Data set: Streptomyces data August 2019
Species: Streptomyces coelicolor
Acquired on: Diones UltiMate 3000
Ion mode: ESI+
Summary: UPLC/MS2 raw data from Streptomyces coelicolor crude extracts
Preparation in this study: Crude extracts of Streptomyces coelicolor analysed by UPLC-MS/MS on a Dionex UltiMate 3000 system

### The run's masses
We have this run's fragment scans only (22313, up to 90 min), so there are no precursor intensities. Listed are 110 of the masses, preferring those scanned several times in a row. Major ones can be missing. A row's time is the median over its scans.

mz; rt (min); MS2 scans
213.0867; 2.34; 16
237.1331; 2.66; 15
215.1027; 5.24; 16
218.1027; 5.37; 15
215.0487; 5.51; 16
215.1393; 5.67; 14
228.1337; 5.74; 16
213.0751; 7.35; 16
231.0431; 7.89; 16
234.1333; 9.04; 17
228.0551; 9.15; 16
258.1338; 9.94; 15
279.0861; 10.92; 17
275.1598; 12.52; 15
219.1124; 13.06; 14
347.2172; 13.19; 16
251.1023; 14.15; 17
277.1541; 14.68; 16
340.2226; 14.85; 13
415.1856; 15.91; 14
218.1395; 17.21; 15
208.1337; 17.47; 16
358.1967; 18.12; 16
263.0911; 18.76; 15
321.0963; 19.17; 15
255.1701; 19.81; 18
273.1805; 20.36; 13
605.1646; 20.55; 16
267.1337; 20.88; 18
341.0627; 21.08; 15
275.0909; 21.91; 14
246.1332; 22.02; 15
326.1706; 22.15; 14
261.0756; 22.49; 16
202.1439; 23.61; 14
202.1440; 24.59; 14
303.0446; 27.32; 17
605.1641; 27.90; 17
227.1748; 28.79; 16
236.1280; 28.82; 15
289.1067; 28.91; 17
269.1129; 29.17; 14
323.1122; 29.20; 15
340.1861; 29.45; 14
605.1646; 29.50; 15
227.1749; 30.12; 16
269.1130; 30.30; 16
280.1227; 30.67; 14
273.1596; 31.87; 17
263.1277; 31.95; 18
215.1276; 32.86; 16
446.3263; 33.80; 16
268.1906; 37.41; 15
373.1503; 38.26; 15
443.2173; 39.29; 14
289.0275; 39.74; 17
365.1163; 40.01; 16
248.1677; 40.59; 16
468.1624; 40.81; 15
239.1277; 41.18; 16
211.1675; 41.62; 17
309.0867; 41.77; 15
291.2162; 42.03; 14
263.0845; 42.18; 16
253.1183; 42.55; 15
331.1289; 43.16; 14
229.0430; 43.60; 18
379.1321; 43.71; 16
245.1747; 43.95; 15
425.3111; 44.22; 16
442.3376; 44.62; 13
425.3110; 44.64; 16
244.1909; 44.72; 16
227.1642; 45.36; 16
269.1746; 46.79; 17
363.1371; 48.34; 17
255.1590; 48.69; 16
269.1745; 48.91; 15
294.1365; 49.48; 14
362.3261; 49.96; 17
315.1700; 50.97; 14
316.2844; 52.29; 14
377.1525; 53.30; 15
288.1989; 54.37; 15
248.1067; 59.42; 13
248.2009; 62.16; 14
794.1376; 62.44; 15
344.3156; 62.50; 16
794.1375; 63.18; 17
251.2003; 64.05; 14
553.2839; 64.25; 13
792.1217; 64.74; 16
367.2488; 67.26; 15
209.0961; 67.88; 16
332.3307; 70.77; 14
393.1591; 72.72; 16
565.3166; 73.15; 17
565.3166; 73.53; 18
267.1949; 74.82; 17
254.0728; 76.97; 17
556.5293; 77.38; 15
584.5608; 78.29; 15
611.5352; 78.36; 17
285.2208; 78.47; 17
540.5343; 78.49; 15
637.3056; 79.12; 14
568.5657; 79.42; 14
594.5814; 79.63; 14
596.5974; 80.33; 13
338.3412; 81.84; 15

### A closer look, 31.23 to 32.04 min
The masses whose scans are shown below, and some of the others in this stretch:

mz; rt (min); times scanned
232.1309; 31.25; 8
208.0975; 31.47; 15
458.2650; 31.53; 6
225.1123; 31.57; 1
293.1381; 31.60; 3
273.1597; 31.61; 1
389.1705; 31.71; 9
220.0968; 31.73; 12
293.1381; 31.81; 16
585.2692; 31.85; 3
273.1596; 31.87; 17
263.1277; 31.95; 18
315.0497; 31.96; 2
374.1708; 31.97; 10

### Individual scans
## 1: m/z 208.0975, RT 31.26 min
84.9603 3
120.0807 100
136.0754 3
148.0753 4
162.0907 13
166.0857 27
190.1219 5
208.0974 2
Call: N-acetylphenylalanine, C11H13NO3, [M+H]+, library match (level 2). SMILES C(C)(=O)NC(Cc1ccccc1)C(=O)O. Belongs to Carboxylic acids and derivatives.
Peak formulas, by exact mass: 120.0807 C8H10N+ phenylalanine immonium; 162.0907 C10H12NO+ loss of CH2O2; 166.0857 C9H12NO2+ loss of C2H2O; 208.0974 precursor

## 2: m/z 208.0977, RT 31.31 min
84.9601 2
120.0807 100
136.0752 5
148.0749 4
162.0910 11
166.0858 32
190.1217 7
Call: Neutral formula C11H13NO3 ([M+H]+); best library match N-acetylphenylalanine, SMILES CC(=O)NC(Cc1ccccc1)C(=O)O.
Peak formulas, by exact mass: 120.0807 C8H10N+ phenylalanine immonium; 162.0910 C10H12NO+ loss of CH2O2; 166.0858 C9H12NO2+ loss of C2H2O

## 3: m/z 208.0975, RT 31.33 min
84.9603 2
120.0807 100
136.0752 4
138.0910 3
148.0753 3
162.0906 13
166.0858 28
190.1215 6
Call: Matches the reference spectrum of N-acetylphenylalanine. Formula C11H13NO3, ion [M+H]+, structure CC(=O)NC(Cc1ccccc1)C(=O)O. Belongs to Organic acids and derivatives / Carboxylic acids and derivatives.
Peak formulas, by exact mass: 120.0807 C8H10N+ phenylalanine immonium; 162.0906 C10H12NO+ loss of CH2O2; 166.0858 C9H12NO2+ loss of C2H2O

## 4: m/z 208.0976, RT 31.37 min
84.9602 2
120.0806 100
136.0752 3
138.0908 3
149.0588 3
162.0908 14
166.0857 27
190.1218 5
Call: Neutral formula C11H13NO3 ([M+H]+); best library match N-acetylphenylalanine, SMILES CC(=O)NC(Cc1ccccc1)C(=O)O. Isomers are not excluded. Class: Organic acids and derivatives > Carboxylic acids and derivatives.
Peak formulas, by exact mass: 120.0806 C8H10N+ phenylalanine immonium; 149.0588 C9H9O2+ (*C(Cc1ccccc1)C(=O)O); 162.0908 C10H12NO+ loss of CH2O2; 166.0857 C9H12NO2+ loss of C2H2O

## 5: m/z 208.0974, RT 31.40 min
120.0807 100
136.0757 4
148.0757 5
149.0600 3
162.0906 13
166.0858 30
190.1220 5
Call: N-acetylphenylalanine, C11H13NO3, [M+H]+, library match (level 2). SMILES CC(=O)NC(Cc1ccccc1)C(=O)O A positional isomer or stereoisomer could give the same spectrum.
Peak formulas, by exact mass: 120.0807 C8H10N+ phenylalanine immonium; 149.0600 C9H9O2+ (*C(Cc1ccccc1)C(=O)O); 162.0906 C10H12NO+ loss of CH2O2; 166.0858 C9H12NO2+ loss of C2H2O

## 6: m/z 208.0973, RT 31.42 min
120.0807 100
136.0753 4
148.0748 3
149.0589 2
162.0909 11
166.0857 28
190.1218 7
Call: [M+H]+, C11H13NO3, C(Cc1ccccc1)(NC(C)=O)C(=O)O, N-acetylphenylalanine [level 2].
Peak formulas, by exact mass: 120.0807 C8H10N+ phenylalanine immonium; 149.0589 C9H9O2+ (*C(Cc1ccccc1)C(=O)O); 162.0909 C10H12NO+ loss of CH2O2; 166.0857 C9H12NO2+ loss of C2H2O

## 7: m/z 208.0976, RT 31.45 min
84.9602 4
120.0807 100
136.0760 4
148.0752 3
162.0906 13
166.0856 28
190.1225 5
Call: C11H13NO3, seen as [M+H]+. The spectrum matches N-acetylphenylalanine, OC(=O)C(Cc1ccccc1)NC(C)=O (MSI level 2).
Peak formulas, by exact mass: 120.0807 C8H10N+ phenylalanine immonium; 162.0906 C10H12NO+ loss of CH2O2; 166.0856 C9H12NO2+ loss of C2H2O

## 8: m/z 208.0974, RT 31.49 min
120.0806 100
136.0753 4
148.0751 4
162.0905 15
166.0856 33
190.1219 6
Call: Level 2: N-acetylphenylalanine | C11H13NO3 | [M+H]+ | CC(=O)NC(Cc1ccccc1)C(=O)O Isomers are not excluded. Class: Organic acids and derivatives / Carboxylic acids and derivatives.
Peak formulas, by exact mass: 120.0806 C8H10N+ phenylalanine immonium; 162.0905 C10H12NO+ loss of CH2O2; 166.0856 C9H12NO2+ loss of C2H2O

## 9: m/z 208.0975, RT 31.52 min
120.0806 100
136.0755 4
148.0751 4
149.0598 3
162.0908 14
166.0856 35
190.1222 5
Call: N-acetylphenylalanine, C11H13NO3, [M+H]+, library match (level 2). SMILES CC(=O)NC(Cc1ccccc1)C(=O)O. (Organic acids and derivatives > Carboxylic acids and derivatives).
Peak formulas, by exact mass: 120.0806 C8H10N+ phenylalanine immonium; 149.0598 C9H9O2+ (*C(Cc1ccccc1)C(=O)O); 162.0908 C10H12NO+ loss of CH2O2; 166.0856 C9H12NO2+ loss of C2H2O

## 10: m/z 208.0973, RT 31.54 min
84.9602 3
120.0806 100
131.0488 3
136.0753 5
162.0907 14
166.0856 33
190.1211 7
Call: [M+H]+, C11H13NO3, CC(=O)NC(Cc1ccccc1)C(=O)O, N-acetylphenylalanine [level 2]. Belongs to Carboxylic acids and derivatives.
Peak formulas, by exact mass: 120.0806 C8H10N+ phenylalanine immonium; 131.0488 C9H7O+ loss of C2H7NO2; 162.0907 C10H12NO+ loss of CH2O2; 166.0856 C9H12NO2+ loss of C2H2O

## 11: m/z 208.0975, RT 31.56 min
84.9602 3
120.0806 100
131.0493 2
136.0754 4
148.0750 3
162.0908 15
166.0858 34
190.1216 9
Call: N-acetylphenylalanine, C11H13NO3, [M+H]+, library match (level 2). SMILES CC(=O)NC(Cc1ccccc1)C(=O)O Isomers are not excluded. Belongs to Carboxylic acids and derivatives.
Peak formulas, by exact mass: 120.0806 C8H10N+ phenylalanine immonium; 131.0493 C9H7O+ loss of C2H7NO2; 162.0908 C10H12NO+ loss of CH2O2; 166.0858 C9H12NO2+ loss of C2H2O

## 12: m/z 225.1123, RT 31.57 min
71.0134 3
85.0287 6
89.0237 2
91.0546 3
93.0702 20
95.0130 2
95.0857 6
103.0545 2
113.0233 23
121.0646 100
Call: Composition C12H17O4+; not identified further. Confidence 1.00.
Peak formulas, by exact mass: 85.0287 C4H5O2+ loss of C8H12O2; 93.0702 C7H9+ loss of C5H8O4; 95.0857 C7H11+ loss of C5H6O4; 113.0233 C5H5O3+ loss of C7H12O; 121.0646 C8H9O+ loss of C4H8O3

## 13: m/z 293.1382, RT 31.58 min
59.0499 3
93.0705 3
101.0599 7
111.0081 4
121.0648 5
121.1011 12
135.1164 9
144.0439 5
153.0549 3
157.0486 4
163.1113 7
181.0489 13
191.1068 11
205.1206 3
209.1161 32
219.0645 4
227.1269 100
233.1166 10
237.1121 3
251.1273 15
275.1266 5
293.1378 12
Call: C16H21O5+; most likely C16H20O5 as [M+H]+. No structure assigned. Confidence 0.87.
Peak formulas, by exact mass: 101.0599 C5H9O2+ loss of C11H12O3; 111.0081 C5H3O3+ loss of C11H18O2; 121.0648 C8H9O+ loss of C8H12O4; 121.1011 C9H13+ loss of C7H8O5; 135.1164 C10H15+ loss of C6H6O5; 157.0486 C7H9O4+ loss of C9H12O; 163.1113 C11H15O+ loss of C5H6O4; 181.0489 C9H9O4+ loss of C7H12O; 191.1068 C12H15O2+ loss of C4H6O3; 209.1161 C12H17O3+ loss of C4H4O2; 227.1269 C12H19O4+ loss of C4H2O; 233.1166 C14H17O3+ loss of C2H4O2; 251.1273 C14H19O4+ loss of C2H2O; 275.1266 C16H19O4+ loss of H2O; 293.1378 precursor

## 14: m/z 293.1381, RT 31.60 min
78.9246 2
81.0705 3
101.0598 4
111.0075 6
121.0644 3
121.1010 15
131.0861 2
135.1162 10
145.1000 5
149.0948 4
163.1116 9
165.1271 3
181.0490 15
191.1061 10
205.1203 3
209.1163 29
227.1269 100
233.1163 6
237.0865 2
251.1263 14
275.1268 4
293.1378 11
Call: C16H21O5+; most likely C16H20O5 as [M+H]+. No structure assigned. Confidence 0.88.
Peak formulas, by exact mass: 101.0598 C5H9O2+ loss of C11H12O3; 111.0075 C5H3O3+ loss of C11H18O2; 121.1010 C9H13+ loss of C7H8O5; 135.1162 C10H15+ loss of C6H6O5; 145.1000 C11H13+ loss of C5H8O5; 163.1116 C11H15O+ loss of C5H6O4; 181.0490 C9H9O4+ loss of C7H12O; 191.1061 C12H15O2+ loss of C4H6O3; 209.1163 C12H17O3+ loss of C4H4O2; 227.1269 C12H19O4+ loss of C4H2O; 233.1163 C14H17O3+ loss of C2H4O2; 251.1263 C14H19O4+ loss of C2H2O; 293.1378 precursor

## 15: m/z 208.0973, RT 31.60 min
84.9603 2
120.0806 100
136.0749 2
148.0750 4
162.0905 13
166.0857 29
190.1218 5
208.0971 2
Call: Level 2: N-acetylphenylalanine | C11H13NO3 | [M+H]+ | CC(=O)NC(Cc1ccccc1)C(=O)O. Belongs to Organic acids and derivatives / Carboxylic acids and derivatives.
Peak formulas, by exact mass: 120.0806 C8H10N+ phenylalanine immonium; 162.0905 C10H12NO+ loss of CH2O2; 166.0857 C9H12NO2+ loss of C2H2O; 208.0971 precursor

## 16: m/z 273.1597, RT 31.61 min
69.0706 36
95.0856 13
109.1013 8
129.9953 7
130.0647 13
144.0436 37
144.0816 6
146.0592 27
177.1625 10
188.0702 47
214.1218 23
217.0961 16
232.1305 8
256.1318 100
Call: C16H21N2O2+; most likely C16H20N2O2 as [M+H]+. No structure assigned. Confidence 0.96. Class: Indoles and derivatives.
Peak formulas, by exact mass: 69.0706 C5H9+; 95.0856 C7H11+ loss of C9H10N2O2; 109.1013 C8H13+ loss of C8H8N2O2; 130.0647 C9H8N+ loss of C7H13NO2; 144.0436 C9H6NO+ loss of C7H15NO; 146.0592 C9H8NO+ loss of C7H13NO; 177.1625 C13H21+ loss of C3N2O2; 188.0702 C11H10NO2+ loss of C5H11N; 214.1218 C14H16NO+ loss of C2H5NO; 217.0961 C12H13N2O2+ loss of C4H8; 256.1318 C16H18NO2+ loss of NH3
Possible structures for C16H20N2O2 [M+H]+ (probability): CC(C)=CCc1cccc2[nH]cc(CC(N)C(=O)O)c12, p=0.20; R-n-dmat, C=CC(C)(C)n1cc(CC(N)C(=O)O)c2ccccc21, p=0.12; 2-amino-3-[1-(3-methylbut-2-enyl)indol-3-yl]propanoic acid, CC(C)=CCn1cc(CC(N)C(=O)O)c2ccccc21, p=0.04; 7-(3-methylbut-2-enyl)-tryptophan, CC(C)=CCc1cccc2c(CC(N)C(=O)O)c[nH]c12, p=0.04; CC(C)=CCc1ccc2c(CC(N)C(=O)O)c[nH]c2c1, p=0.04; none of these, p=0.56

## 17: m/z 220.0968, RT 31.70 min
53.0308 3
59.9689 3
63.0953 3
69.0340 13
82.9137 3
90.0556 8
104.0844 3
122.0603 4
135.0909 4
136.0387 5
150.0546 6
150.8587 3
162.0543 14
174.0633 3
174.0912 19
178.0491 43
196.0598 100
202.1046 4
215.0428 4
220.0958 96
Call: Tentative composition C12H14NO3+.

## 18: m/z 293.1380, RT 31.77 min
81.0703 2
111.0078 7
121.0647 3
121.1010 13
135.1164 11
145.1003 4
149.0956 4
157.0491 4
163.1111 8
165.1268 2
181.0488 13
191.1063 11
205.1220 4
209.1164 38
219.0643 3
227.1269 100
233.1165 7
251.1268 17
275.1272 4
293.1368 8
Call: Composition C16H21O5+; not identified further. Confidence 0.99.
Peak formulas, by exact mass: 111.0078 C5H3O3+ loss of C11H18O2; 121.1010 C9H13+ loss of C7H8O5; 135.1164 C10H15+ loss of C6H6O5; 157.0491 C7H9O4+ loss of C9H12O; 163.1111 C11H15O+ loss of C5H6O4; 181.0488 C9H9O4+ loss of C7H12O; 191.1063 C12H15O2+ loss of C4H6O3; 209.1164 C12H17O3+ loss of C4H4O2; 227.1269 C12H19O4+ loss of C4H2O; 233.1165 C14H17O3+ loss of C2H4O2; 251.1268 C14H19O4+ loss of C2H2O; 293.1368 precursor

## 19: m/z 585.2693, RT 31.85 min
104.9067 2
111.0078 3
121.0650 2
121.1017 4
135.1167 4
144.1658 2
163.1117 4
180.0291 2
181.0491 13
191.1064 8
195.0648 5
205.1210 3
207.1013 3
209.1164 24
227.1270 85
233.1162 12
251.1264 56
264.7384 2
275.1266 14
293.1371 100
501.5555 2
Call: Possibly a dimer of the ion at 293.1371. Formula candidates: C32H41O10+ 0.29. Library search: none.

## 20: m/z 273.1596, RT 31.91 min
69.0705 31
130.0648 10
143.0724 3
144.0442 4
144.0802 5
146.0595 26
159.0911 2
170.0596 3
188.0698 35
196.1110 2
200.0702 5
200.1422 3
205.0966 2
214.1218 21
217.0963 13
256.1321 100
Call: Level 3: related to the [M+H]+ ion of Tryptophan butyl ester, CCCCOC(=O)C(N)Cc1c[nH]c2ccccc12, with +C (+12.0000 Da). Likely C16H20N2O2, observed as [M+H]+. The link is tentative.
Peak formulas, by exact mass: 69.0705 C5H9+; 130.0648 C9H8N+ loss of C7H13NO2; 144.0802 C10H10N+ loss of C6H11NO2; 146.0595 C9H8NO+ loss of C7H13NO; 159.0911 C10H11N2+ loss of C6H10O2; 170.0596 C11H8NO+ loss of C5H13NO; 188.0698 C11H10NO2+ loss of C5H11N; 200.0702 C12H10NO2+ loss of C4H11N; 214.1218 C14H16NO+ loss of C2H5NO; 256.1321 C16H18NO2+ loss of NH3

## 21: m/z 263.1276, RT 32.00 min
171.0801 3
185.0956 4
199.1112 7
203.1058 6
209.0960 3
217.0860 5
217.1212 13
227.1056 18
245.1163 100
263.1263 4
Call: C15H19O4+; most likely C15H18O4 as [M+H]+. No structure assigned. Confidence 0.97.
Peak formulas, by exact mass: 199.1112 C14H15O+ loss of CH2O2 + H2O; 203.1058 C13H15O2+ loss of C2H4O2; 217.0860 C13H13O3+ loss of C2H6O; 217.1212 C14H17O2+ loss of CH2O2; 227.1056 C15H15O2+ loss of 2 H2O; 245.1163 C15H17O3+ loss of H2O; 263.1263 precursor

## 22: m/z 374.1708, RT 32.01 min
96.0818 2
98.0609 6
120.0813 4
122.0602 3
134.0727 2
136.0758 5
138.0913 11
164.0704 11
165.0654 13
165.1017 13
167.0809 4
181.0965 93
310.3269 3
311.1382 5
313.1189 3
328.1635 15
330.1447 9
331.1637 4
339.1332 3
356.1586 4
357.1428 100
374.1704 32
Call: Composition C19H24N3O5+; not identified further. Confidence 0.98.
Peak formulas, by exact mass: 120.0813 C8H10N+; 136.0758 C8H10NO+; 138.0913 C8H12NO+; 164.0704 C9H10NO2+; 165.0654 C8H9N2O2+; 165.1017 C9H13N2O+; 167.0809 C8H11N2O2+; 181.0965 C9H13N2O2+ loss of C10H11NO3; 311.1382 C18H19N2O3+ loss of CH5NO2; 328.1635 C18H22N3O3+ loss of CH2O2; 330.1447 C17H20N3O4+ loss of C2H4O; 356.1586 C19H22N3O4+ loss of H2O; 357.1428 C19H21N2O5+ loss of NH3; 374.1704 precursor

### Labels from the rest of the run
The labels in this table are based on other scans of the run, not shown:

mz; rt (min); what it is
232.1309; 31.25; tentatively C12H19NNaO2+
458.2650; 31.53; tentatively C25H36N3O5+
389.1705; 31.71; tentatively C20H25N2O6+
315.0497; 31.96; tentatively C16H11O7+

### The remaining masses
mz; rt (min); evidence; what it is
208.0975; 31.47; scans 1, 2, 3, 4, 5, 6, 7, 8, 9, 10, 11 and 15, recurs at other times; putatively N-acetylphenylalanine, C11H13NO3 [M+H]+ (perhaps background, or a peak's tail)
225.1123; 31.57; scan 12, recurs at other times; C12H17O4+ (perhaps background, or a peak's tail)
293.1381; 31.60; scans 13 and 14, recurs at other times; probably C16H20O5 [M+H]+ (perhaps background, or a peak's tail)
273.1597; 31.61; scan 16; probably C16H20N2O2 [M+H]+
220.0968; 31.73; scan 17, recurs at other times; tentatively C12H14NO3+ (perhaps background, or a peak's tail)
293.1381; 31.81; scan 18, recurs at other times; C16H21O5+ (perhaps background, or a peak's tail)
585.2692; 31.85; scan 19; unknown
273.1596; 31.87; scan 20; probably C16H20N2O2 [M+H]+
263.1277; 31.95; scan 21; probably C15H18O4 [M+H]+
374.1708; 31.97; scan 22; C19H24N3O5+